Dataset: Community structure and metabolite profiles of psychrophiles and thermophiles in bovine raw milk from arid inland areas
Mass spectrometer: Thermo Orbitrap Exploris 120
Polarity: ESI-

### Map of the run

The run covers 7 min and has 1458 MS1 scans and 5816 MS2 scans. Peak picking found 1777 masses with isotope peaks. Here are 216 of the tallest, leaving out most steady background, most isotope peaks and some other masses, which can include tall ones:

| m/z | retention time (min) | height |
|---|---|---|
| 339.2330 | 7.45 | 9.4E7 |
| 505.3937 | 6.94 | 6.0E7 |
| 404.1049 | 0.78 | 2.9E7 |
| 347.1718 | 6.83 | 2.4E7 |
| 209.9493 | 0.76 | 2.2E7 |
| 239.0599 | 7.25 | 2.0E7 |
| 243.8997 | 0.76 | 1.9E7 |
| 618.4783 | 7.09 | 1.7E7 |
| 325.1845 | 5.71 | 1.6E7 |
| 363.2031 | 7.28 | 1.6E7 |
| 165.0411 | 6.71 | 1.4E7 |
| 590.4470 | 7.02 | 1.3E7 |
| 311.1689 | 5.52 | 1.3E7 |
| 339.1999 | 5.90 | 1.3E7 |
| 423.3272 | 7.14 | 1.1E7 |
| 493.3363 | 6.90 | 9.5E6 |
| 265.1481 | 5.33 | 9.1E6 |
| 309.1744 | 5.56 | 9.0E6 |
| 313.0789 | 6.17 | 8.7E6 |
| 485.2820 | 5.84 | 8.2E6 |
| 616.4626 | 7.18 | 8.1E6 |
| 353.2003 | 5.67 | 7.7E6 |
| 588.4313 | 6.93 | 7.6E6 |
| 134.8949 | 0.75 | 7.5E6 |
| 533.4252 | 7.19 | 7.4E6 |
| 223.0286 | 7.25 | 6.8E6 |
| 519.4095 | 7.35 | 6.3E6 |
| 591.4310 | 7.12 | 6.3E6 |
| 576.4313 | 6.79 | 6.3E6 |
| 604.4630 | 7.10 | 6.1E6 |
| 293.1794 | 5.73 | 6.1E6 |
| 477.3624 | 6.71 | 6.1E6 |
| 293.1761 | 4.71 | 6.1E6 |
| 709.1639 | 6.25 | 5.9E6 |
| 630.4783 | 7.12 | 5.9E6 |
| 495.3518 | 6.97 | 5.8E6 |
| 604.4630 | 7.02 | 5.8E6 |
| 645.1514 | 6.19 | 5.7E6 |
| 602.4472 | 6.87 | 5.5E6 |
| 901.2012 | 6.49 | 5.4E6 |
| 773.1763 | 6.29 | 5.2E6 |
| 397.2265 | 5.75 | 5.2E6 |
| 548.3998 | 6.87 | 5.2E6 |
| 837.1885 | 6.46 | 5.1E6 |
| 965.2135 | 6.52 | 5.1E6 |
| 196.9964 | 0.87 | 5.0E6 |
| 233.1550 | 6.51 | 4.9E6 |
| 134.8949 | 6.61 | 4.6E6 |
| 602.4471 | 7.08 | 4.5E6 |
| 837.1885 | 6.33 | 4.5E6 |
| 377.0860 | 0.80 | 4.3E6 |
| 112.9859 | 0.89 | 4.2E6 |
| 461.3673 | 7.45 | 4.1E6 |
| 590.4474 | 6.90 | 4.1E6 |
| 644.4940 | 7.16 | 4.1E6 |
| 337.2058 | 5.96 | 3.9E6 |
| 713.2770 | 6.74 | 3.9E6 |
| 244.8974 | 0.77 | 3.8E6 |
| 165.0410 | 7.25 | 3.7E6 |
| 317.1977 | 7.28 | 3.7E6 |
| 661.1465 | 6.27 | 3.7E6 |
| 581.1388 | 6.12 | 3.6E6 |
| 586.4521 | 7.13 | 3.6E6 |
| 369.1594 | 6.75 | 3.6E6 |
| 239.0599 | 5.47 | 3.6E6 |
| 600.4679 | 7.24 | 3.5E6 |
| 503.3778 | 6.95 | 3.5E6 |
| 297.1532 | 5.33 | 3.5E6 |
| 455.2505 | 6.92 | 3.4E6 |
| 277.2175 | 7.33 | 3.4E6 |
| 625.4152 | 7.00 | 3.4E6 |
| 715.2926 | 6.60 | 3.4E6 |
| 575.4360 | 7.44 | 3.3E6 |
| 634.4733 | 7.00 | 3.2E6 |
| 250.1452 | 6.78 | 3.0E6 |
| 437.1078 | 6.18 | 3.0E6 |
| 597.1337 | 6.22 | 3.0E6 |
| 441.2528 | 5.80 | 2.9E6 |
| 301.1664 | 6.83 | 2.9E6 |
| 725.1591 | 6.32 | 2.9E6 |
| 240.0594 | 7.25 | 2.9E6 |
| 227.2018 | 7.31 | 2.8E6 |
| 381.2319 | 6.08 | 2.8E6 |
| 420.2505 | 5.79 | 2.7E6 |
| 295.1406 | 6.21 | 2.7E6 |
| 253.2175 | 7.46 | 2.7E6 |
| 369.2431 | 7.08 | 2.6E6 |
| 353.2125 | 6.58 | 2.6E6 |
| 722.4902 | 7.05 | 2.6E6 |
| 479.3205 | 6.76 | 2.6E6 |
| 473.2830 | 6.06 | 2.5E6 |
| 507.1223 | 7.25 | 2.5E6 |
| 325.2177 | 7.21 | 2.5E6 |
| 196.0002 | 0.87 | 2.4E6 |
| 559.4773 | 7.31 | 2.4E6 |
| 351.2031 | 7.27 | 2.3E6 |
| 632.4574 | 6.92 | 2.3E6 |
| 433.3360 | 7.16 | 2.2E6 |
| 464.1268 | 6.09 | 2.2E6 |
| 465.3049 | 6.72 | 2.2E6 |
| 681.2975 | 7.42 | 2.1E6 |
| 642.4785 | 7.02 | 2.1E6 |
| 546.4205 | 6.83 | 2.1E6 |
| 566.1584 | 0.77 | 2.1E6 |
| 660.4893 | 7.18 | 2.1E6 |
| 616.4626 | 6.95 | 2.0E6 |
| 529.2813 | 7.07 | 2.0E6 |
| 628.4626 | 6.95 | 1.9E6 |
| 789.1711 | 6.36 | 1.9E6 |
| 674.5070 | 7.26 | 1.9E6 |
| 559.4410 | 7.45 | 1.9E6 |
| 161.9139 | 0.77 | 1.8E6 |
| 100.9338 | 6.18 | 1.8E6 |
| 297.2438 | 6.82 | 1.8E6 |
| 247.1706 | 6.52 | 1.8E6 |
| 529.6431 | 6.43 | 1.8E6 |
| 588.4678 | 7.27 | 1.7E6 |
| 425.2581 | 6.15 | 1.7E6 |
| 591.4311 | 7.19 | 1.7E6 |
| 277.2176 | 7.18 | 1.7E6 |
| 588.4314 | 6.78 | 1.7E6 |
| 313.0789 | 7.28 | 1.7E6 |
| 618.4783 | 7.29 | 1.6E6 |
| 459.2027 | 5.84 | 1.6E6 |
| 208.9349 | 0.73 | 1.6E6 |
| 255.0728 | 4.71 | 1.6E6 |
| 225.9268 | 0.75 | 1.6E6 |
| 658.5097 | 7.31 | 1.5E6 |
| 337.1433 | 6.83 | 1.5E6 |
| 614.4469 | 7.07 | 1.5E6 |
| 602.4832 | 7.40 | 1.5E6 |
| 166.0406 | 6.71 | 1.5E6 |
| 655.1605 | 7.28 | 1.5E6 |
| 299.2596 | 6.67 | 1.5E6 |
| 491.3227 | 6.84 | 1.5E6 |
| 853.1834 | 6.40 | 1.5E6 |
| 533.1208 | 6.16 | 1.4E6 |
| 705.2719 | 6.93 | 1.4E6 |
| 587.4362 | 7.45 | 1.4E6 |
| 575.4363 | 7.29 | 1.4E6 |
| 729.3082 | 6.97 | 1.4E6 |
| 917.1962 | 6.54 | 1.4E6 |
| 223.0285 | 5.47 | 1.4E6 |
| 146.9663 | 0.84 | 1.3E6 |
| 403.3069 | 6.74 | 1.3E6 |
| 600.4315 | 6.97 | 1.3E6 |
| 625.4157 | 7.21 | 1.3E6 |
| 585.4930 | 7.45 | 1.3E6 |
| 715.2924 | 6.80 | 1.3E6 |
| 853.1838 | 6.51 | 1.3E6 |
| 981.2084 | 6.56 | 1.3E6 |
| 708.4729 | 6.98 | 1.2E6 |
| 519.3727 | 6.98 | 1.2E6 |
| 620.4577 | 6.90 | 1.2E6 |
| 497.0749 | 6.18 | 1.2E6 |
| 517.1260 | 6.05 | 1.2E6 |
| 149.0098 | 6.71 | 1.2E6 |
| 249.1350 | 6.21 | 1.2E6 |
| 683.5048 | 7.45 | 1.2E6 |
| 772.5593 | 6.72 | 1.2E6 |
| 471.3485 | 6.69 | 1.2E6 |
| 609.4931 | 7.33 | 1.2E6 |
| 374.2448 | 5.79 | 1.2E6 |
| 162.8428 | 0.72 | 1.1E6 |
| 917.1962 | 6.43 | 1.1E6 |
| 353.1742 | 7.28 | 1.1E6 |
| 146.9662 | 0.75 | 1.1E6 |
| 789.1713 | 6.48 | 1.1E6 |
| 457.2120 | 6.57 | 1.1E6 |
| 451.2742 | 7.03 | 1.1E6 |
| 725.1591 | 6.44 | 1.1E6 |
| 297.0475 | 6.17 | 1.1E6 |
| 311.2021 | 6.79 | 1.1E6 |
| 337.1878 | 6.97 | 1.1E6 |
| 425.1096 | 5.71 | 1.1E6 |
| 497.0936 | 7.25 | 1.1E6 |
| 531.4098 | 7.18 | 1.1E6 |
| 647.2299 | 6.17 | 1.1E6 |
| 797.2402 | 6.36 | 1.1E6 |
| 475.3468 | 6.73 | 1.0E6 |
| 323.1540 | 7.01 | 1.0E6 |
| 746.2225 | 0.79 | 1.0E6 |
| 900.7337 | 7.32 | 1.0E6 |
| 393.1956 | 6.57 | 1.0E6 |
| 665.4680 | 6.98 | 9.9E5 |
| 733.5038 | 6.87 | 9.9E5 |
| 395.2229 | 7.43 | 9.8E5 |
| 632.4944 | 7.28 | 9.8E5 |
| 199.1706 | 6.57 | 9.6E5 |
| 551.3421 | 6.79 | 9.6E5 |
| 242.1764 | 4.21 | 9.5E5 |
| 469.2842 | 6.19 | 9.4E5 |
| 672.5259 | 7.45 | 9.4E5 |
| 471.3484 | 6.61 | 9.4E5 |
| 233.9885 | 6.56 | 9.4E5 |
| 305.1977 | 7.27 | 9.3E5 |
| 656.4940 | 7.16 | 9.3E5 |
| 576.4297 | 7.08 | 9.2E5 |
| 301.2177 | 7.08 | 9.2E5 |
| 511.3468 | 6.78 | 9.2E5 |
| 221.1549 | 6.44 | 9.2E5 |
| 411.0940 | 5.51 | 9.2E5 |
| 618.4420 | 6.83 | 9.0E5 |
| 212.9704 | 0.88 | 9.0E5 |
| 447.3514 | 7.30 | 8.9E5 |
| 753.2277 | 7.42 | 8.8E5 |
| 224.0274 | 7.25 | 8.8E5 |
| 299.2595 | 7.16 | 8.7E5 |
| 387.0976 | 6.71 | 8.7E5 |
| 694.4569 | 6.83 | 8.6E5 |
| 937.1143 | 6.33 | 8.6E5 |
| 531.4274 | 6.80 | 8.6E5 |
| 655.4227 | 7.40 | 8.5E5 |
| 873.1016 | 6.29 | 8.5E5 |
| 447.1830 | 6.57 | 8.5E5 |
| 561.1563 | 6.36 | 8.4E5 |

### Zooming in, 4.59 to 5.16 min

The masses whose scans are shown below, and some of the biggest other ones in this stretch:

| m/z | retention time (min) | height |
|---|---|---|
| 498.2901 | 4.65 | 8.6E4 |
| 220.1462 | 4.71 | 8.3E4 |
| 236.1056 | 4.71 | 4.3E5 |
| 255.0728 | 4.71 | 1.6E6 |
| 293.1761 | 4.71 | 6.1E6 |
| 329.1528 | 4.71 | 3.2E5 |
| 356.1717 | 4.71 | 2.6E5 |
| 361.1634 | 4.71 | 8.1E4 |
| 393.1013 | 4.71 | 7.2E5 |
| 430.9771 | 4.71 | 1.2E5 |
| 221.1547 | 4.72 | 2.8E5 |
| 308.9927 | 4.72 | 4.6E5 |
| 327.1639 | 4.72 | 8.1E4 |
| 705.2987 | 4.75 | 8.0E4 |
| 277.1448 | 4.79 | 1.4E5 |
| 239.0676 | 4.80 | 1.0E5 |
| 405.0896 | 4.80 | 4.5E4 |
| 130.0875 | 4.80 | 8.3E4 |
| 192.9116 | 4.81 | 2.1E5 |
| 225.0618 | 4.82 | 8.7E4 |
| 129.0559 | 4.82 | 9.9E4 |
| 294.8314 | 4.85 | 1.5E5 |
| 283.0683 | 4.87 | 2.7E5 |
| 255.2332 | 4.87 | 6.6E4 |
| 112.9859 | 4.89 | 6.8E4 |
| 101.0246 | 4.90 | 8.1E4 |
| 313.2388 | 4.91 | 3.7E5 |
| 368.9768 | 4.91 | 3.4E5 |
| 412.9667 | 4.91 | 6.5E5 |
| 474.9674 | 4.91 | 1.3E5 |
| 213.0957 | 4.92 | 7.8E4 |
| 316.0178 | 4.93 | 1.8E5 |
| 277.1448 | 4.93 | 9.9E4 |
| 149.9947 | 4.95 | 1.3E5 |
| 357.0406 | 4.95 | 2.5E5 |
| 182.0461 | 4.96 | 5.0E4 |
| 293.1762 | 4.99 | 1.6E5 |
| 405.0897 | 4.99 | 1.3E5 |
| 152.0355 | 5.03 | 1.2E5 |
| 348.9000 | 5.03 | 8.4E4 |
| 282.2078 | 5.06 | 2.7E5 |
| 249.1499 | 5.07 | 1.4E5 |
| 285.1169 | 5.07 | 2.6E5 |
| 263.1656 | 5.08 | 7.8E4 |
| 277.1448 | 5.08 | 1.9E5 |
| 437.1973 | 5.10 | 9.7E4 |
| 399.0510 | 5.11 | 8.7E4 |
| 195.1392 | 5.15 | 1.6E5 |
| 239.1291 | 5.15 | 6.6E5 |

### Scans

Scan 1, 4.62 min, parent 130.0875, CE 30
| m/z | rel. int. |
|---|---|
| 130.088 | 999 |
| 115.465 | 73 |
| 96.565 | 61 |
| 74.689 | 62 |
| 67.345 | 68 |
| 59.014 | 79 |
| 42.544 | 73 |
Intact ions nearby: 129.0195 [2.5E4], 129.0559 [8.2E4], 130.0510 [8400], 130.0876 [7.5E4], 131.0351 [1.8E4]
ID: Composition C6H12NO2-; not identified further. This scan alone may not settle the call.

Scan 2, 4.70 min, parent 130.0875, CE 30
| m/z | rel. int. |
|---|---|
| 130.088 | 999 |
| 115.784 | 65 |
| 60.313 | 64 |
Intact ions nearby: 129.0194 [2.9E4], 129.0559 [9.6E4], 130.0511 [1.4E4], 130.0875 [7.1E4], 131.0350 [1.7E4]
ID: Composition C6H12NO2-; not identified further. This scan alone may not settle the call.

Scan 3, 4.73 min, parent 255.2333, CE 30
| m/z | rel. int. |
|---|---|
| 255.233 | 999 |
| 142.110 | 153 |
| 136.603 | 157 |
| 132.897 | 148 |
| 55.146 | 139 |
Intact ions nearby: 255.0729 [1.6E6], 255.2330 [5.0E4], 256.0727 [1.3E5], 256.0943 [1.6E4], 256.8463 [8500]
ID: Best ion formula, uncertain: C16H31O2-. This scan alone may not settle the call. The spectrum may be mixed.

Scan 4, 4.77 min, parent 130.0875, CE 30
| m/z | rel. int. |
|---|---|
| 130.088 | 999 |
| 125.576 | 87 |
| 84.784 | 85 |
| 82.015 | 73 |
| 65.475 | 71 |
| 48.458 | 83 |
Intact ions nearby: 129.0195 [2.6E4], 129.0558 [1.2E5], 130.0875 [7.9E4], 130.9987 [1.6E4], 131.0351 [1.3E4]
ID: Composition C6H12NO2-; not identified further. This scan alone may not settle the call.

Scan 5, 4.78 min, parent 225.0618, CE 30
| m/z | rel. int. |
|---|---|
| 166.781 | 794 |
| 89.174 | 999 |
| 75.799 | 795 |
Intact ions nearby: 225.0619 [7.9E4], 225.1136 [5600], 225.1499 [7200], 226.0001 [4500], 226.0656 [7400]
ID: Composition C7H13O8-; not identified further. This scan alone may not settle the call. Much of the strong signal is not assigned to this ion.

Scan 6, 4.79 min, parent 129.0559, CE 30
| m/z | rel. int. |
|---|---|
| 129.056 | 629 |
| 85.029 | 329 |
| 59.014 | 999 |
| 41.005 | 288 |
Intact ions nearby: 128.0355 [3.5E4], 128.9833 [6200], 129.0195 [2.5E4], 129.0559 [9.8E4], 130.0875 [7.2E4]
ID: Likely formula C6H10O3 ([M-H]-, ion C6H9O3-). Confidence 0.86.
Possible structures for C6H10O3 [M-H]- (probability): 0.17 (Hydroxyethyl)methacrylate, C=C(C)C(=O)OCCO; 0.83 something else
Assigned peaks: 59.014 C2H3O2- (loss of C4H6O); 85.029 C4H5O2- (loss of C2H4O); 129.056 C6H9O3- (precursor)

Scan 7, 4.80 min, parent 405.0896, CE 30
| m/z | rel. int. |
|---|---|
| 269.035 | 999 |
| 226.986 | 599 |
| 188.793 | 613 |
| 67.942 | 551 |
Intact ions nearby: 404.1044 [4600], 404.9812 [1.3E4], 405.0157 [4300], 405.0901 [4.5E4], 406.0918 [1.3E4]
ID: Likely inorganic or metal-containing ion. Confidence 0.65.

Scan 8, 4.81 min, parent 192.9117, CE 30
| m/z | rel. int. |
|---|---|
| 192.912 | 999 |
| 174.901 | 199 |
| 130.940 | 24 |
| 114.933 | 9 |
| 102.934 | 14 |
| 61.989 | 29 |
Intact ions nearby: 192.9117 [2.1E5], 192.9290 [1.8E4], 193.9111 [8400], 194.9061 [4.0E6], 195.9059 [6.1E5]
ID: Likely inorganic or metal-containing ion. Confidence 0.80.

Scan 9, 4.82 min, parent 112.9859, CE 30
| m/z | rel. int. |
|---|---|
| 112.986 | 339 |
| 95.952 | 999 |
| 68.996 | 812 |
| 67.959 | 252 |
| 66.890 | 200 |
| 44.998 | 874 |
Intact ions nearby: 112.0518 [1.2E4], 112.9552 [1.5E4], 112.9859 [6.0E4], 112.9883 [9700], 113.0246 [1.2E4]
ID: Likely formula C2HF3O2 ([M-H]-, ion C2F3O2-). Much of the strong signal is not assigned to this ion.

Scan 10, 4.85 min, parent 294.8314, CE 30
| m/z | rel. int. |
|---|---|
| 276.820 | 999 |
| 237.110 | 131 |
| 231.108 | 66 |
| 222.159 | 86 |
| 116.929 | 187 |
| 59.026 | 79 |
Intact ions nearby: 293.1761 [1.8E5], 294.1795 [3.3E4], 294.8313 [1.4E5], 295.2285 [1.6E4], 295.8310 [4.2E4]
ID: Likely inorganic or metal-containing ion. Confidence 0.80.

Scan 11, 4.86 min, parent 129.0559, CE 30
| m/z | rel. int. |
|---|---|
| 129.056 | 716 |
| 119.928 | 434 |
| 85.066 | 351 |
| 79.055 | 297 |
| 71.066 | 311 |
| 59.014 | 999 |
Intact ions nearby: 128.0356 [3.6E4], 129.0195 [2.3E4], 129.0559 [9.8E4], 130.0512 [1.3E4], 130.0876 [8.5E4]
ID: Likely formula C6H10O3 ([M-H]-, ion C6H9O3-). Confidence 0.83.
Possible structures for C6H10O3 [M-H]- (probability): 0.15 4-hydroxy-5,5-dimethyloxolan-2-one, CC1(C)OC(=O)CC1O; 0.09 4-ethyl-5-hydroxyoxolan-2-one, CCC1CC(=O)OC1O; 0.07 1-hydroxybut-2-enyl acetate, CC=CC(O)OC(C)=O; 0.69 something else
Assigned peaks: 59.014 C2H3O2- (loss of C4H6O); 85.066 C5H9O- (loss of CO2); 129.056 C6H9O3- (precursor)

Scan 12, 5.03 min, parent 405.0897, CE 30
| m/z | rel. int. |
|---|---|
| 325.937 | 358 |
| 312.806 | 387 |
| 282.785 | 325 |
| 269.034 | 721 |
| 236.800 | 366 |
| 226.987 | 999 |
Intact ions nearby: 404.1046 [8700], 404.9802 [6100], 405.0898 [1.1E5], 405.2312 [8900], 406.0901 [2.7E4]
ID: Likely inorganic or metal-containing ion. Confidence 0.65.

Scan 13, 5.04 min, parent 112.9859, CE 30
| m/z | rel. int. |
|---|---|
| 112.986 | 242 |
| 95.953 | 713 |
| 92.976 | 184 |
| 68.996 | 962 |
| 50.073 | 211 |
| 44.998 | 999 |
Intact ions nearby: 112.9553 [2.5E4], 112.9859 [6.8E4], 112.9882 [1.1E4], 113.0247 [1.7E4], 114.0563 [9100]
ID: Composition C2F3O2-; not identified further. Much of the strong signal is not assigned to this ion.

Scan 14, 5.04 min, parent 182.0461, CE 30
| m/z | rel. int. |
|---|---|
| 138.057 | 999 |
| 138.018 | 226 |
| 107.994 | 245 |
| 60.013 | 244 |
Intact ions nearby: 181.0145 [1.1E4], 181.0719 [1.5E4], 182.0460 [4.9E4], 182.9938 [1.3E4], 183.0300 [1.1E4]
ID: Likely formula C8H9NO4 ([M-H]-, ion C8H8NO4-). Confidence 0.96.
Assigned peaks: 138.057 C7H8NO2- (loss of CO2)

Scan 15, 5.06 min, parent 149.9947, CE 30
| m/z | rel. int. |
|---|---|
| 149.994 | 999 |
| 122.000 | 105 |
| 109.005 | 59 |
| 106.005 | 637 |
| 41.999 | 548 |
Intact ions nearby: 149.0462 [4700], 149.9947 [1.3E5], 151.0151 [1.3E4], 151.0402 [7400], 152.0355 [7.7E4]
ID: Likely formula C5HN3O3 ([M-H]-, ion C5N3O3-). Confidence 0.82.
Possible structures for C5HN3O3 [M-H]- (probability): 0.16 [1,3]oxazolo[5,4-d]pyrimidine-2,5-dione, O=C1N=CC2=NC(=O)OC2=N1; 0.06 pyrrolo[3,4-d]imidazole-2,4,6-trione, O=c1nc2c(=O)[nH]c(=O)c-2n1; 0.78 something else
Assigned peaks: 106.005 C4N3O- (loss of CO2); 122.000 C4N3O2- (loss of CO); 149.994 C5N3O3- (precursor)

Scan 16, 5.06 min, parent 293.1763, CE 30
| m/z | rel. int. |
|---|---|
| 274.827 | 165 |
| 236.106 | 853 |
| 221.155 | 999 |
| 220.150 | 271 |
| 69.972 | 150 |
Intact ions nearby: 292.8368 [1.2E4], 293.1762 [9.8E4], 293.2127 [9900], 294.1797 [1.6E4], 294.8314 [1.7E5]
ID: Composition C17H25O4-; not identified further. Confidence 1.00. Likely class: Prenol lipids.
Assigned peaks: 221.155 C14H21O2- (loss of C3H4O2); 236.106 C13H16O4-•

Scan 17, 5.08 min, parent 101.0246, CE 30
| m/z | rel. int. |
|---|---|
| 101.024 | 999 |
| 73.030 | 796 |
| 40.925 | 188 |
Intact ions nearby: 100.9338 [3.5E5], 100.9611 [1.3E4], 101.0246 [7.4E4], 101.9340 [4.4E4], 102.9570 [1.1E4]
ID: Composition C4H5O3-; not identified further. This scan alone may not settle the call. Confidence 0.97. The spectrum may be mixed.
Assigned peaks: 73.030 C3H5O2- (loss of CO); 101.024 C4H5O3- (precursor)

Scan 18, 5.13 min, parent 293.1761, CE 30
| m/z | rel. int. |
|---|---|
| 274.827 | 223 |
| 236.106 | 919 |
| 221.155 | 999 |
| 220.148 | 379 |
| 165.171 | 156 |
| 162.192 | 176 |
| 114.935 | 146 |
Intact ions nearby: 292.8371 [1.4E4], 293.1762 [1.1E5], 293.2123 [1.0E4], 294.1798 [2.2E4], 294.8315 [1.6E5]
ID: Likely formula C17H26O4 ([M-H]-, ion C17H25O4-). Confidence 0.95.
Possible structures for C17H26O4 [M-H]- (probability): 0.36 CC(C)(C)C1=CC(O)(CCC(=O)O)C=C(C(C)(C)C)C1=O; 0.04 CCOC(=O)C1=CC(O)(C(C)(C)C)C(=O)C(C(C)(C)C)=C1; 0.04 (3,5-ditert-butyl-4-hydroxyphenyl) 3-hydroxypropanoate, CC(C)(C)c1cc(OC(=O)CCO)cc(C(C)(C)C)c1O; 0.56 something else
Assigned peaks: 220.148 C14H20O2-•; 221.155 C14H21O2- (loss of C3H4O2); 236.106 C13H16O4-•

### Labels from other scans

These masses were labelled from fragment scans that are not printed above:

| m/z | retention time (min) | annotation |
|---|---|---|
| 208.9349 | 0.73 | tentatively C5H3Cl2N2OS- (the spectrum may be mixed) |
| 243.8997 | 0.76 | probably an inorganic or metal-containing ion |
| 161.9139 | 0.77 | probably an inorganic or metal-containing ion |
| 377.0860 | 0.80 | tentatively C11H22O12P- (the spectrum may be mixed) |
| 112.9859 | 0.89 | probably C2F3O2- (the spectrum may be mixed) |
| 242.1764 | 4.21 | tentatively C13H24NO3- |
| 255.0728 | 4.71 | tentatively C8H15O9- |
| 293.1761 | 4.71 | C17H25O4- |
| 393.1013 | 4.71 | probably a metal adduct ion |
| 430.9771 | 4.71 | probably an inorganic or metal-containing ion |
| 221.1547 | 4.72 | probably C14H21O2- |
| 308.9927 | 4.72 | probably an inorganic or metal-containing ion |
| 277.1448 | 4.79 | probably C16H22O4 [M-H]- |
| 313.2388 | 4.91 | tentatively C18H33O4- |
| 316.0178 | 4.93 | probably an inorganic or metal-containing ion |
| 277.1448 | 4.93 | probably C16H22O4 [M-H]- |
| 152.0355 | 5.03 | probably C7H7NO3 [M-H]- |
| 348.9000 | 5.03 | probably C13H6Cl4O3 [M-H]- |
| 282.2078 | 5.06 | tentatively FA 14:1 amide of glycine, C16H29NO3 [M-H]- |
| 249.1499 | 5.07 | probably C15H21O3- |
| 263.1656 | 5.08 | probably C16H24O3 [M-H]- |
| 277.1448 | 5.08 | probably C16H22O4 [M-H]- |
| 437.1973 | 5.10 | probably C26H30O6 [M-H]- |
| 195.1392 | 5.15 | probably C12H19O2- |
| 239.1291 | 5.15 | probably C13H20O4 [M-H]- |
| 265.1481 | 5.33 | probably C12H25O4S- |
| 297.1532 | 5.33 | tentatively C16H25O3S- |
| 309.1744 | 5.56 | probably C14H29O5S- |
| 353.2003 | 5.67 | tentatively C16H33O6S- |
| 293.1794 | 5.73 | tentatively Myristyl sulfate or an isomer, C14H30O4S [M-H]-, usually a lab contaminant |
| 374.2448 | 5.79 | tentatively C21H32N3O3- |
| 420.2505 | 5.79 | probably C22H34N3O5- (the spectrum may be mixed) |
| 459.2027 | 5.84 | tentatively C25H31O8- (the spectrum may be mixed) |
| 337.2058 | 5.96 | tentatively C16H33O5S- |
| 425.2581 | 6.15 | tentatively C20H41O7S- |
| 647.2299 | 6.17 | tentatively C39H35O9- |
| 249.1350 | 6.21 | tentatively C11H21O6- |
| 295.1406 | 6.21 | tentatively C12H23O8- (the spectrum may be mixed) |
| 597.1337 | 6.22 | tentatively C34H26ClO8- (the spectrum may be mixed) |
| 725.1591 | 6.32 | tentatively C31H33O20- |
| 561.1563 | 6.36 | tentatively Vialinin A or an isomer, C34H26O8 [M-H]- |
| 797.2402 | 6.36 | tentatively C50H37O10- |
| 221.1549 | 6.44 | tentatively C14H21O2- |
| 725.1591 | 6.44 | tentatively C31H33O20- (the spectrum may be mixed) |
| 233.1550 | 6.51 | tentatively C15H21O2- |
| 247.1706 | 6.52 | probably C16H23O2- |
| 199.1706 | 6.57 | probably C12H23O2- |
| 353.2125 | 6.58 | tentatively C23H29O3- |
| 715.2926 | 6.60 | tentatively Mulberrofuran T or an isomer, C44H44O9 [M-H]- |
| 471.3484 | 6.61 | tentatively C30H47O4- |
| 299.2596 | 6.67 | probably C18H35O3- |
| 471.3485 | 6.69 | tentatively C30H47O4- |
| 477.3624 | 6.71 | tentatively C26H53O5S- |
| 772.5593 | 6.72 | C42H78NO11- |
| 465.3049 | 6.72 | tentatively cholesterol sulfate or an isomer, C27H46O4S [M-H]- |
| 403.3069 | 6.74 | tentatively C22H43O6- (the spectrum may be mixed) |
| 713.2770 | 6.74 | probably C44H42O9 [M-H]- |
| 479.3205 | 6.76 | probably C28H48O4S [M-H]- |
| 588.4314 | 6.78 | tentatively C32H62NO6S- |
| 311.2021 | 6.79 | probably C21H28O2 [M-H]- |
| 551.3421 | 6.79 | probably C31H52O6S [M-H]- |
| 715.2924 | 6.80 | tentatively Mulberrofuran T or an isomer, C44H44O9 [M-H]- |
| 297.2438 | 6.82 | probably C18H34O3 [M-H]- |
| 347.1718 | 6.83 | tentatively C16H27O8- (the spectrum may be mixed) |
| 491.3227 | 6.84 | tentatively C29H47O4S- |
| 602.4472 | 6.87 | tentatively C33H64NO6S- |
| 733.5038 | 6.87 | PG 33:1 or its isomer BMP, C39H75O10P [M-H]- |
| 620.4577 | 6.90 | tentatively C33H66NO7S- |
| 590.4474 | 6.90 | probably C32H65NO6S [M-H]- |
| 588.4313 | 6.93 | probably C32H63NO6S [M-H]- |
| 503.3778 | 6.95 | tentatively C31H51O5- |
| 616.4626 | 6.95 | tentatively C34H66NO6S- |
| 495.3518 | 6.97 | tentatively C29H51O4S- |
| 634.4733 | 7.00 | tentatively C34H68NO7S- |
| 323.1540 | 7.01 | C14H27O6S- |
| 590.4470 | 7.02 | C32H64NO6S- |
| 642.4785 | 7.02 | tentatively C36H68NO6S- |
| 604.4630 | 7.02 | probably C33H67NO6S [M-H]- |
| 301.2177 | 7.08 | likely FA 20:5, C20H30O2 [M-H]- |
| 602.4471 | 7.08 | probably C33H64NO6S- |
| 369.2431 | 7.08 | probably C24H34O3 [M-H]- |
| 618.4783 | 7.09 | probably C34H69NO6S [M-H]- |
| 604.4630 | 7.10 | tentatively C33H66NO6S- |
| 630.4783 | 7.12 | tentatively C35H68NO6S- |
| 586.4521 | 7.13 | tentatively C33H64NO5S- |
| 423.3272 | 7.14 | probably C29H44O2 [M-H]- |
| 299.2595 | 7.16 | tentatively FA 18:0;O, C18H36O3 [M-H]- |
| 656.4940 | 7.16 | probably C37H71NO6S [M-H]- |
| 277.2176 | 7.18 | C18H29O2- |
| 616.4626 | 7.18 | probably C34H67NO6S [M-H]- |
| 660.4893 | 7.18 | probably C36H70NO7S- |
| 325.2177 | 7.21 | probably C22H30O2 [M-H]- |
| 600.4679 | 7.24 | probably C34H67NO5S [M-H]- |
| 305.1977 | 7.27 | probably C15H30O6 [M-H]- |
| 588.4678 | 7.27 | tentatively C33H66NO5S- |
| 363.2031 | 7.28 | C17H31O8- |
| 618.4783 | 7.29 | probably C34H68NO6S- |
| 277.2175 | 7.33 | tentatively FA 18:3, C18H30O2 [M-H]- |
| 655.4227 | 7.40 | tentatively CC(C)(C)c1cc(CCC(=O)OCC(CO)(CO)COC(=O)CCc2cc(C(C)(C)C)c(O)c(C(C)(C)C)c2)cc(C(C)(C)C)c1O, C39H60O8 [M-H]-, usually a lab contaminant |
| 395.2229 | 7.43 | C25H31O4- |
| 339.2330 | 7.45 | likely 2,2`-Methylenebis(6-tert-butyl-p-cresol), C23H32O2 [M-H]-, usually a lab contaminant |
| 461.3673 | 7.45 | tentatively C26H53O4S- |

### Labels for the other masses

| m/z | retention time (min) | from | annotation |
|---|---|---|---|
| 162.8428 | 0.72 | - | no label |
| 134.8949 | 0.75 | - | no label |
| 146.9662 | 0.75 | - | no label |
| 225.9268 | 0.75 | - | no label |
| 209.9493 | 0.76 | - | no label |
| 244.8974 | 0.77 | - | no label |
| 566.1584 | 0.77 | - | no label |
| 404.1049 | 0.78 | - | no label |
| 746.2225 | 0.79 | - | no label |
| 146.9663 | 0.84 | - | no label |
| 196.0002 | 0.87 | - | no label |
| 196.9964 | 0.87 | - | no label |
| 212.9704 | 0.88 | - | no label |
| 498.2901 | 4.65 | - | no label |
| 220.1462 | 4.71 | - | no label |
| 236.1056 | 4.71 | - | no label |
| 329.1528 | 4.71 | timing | probably [M+Cl]- of the molecule that gives 293.1761 (C17H26O4) |
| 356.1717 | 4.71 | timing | probably [M+NO3]- of the molecule that gives 293.1761 (C17H26O4) |
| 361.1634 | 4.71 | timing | probably [M-H+HCOONa]- of the molecule that gives 293.1761 (C17H26O4) |
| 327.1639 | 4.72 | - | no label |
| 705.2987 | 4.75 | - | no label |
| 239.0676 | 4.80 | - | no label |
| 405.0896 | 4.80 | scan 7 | probably an inorganic or metal-containing ion |
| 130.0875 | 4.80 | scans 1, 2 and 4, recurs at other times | probably C6H12NO2- (perhaps background, or a peak's tail) |
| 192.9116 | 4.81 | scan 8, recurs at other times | probably an inorganic or metal-containing ion (perhaps background, or a peak's tail) |
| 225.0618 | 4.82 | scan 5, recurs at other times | probably C7H13O8- (the spectrum may be mixed) (perhaps background, or a peak's tail) |
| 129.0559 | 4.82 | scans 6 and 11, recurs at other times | probably C6H10O3 [M-H]- (perhaps background, or a peak's tail) |
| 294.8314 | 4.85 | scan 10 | probably an inorganic or metal-containing ion |
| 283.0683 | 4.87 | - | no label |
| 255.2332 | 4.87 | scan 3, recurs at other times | tentatively C16H31O2- (the spectrum may be mixed) (perhaps background, or a peak's tail) |
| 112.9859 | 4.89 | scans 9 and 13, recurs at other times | probably C2HF3O2 [M-H]- (the spectrum may be mixed) (perhaps background, or a peak's tail) |
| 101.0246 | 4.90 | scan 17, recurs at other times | probably C4H5O3- (the spectrum may be mixed) (perhaps background, or a peak's tail) |
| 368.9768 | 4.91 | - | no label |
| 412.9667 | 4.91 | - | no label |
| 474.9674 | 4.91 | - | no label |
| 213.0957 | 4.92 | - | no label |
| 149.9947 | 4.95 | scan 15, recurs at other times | probably C5HN3O3 [M-H]- (perhaps background, or a peak's tail) |
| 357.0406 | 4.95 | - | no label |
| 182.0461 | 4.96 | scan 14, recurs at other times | probably C8H9NO4 [M-H]- (perhaps background, or a peak's tail) |
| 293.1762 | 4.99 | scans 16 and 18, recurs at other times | probably C17H26O4 [M-H]- (perhaps background, or a peak's tail) |
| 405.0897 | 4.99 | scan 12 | probably an inorganic or metal-containing ion |
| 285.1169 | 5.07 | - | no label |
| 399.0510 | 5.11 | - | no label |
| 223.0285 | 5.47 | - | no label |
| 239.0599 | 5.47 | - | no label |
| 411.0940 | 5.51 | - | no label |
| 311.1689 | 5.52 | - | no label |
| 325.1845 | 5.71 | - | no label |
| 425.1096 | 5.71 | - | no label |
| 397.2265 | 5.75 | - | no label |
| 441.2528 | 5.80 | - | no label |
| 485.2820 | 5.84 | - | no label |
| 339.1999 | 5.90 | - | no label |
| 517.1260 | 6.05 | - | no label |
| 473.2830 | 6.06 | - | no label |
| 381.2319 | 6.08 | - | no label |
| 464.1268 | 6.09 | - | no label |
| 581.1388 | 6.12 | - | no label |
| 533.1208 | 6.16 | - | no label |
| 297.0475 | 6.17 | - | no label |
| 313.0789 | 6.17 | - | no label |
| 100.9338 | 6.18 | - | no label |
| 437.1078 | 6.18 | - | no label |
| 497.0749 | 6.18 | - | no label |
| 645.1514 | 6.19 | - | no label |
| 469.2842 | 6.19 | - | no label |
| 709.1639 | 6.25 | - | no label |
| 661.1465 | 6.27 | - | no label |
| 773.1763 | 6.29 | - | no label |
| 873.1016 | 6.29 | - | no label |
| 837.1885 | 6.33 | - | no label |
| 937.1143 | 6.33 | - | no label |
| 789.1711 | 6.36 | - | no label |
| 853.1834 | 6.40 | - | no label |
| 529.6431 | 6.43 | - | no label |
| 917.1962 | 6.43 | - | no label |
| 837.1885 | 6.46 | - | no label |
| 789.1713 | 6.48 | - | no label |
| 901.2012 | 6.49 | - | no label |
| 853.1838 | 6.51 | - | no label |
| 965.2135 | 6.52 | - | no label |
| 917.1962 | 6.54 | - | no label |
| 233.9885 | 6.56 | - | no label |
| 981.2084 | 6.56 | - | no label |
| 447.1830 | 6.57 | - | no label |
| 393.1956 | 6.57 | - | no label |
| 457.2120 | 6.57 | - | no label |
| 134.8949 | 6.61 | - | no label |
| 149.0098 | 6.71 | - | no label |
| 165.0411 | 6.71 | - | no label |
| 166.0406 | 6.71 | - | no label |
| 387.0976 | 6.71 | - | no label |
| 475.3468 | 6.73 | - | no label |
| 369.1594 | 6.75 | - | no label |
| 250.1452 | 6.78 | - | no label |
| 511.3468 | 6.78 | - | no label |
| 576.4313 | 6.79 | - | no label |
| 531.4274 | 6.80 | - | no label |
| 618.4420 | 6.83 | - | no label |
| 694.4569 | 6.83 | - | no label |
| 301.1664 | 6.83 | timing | probably [M-H]- of the molecule that gives 347.1718 (tentatively C15H26O6) |
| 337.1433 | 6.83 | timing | probably [M+Cl]- of the molecule that gives 347.1718 (tentatively C15H26O6) |
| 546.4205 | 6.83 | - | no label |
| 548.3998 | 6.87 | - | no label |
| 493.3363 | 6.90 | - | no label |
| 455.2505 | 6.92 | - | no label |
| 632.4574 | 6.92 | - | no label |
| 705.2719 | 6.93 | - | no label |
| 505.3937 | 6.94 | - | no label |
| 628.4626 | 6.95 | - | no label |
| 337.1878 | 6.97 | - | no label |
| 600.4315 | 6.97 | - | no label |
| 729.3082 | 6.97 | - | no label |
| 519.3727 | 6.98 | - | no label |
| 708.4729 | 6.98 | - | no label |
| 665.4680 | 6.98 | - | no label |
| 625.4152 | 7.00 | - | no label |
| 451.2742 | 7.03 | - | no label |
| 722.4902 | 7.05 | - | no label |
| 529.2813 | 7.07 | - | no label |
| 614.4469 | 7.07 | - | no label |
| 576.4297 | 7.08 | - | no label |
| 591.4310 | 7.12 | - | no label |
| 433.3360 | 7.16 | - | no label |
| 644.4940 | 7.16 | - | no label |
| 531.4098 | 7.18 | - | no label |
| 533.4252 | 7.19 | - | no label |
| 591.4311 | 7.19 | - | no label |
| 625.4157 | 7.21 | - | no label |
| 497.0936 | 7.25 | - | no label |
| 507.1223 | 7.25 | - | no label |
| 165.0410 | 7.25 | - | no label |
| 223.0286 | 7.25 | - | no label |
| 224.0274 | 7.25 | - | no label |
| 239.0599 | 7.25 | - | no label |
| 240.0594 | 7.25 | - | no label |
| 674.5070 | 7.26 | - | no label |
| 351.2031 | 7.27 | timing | probably [M+HCOO]- of the molecule that gives 305.1977 (C15H30O6) |
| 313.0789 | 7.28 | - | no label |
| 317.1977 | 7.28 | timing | probably [M-H]- of the molecule that gives 363.2031 (C16H30O6) |
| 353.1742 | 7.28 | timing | probably [M+Cl]- of the molecule that gives 363.2031 (C16H30O6) |
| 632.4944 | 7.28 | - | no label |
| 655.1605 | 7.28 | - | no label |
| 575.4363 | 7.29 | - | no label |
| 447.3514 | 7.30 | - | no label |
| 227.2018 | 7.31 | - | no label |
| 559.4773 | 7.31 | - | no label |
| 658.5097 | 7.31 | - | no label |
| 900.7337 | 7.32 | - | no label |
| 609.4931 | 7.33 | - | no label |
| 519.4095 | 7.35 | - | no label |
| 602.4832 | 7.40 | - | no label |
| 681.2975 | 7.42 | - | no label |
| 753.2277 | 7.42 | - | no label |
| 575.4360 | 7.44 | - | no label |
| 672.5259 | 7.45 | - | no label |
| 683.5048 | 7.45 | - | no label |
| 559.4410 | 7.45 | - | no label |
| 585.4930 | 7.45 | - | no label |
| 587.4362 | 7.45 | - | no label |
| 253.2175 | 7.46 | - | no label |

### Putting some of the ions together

- At 4.71 min, 4 masses probably come from one molecule, C17H26O4: 293.1761 [M-H]-, 329.1528 [M+Cl]-, 356.1717 [M+NO3]- and 361.1634 [M-H+HCOONa]-.
- At 6.83 min, 3 masses probably come from one molecule, C15H26O6: 347.1718 [M+HCOO]-, 301.1664 [M-H]- and 337.1433 [M+Cl]-.
- At 7.27 min, 2 masses probably come from one molecule, C15H30O6: 305.1977 [M-H]- and 351.2031 [M+HCOO]-.
- At 7.28 min, 3 masses probably come from one molecule, C16H30O6: 363.2031 [M+HCOO]-, 317.1977 [M-H]- and 353.1742 [M+Cl]-.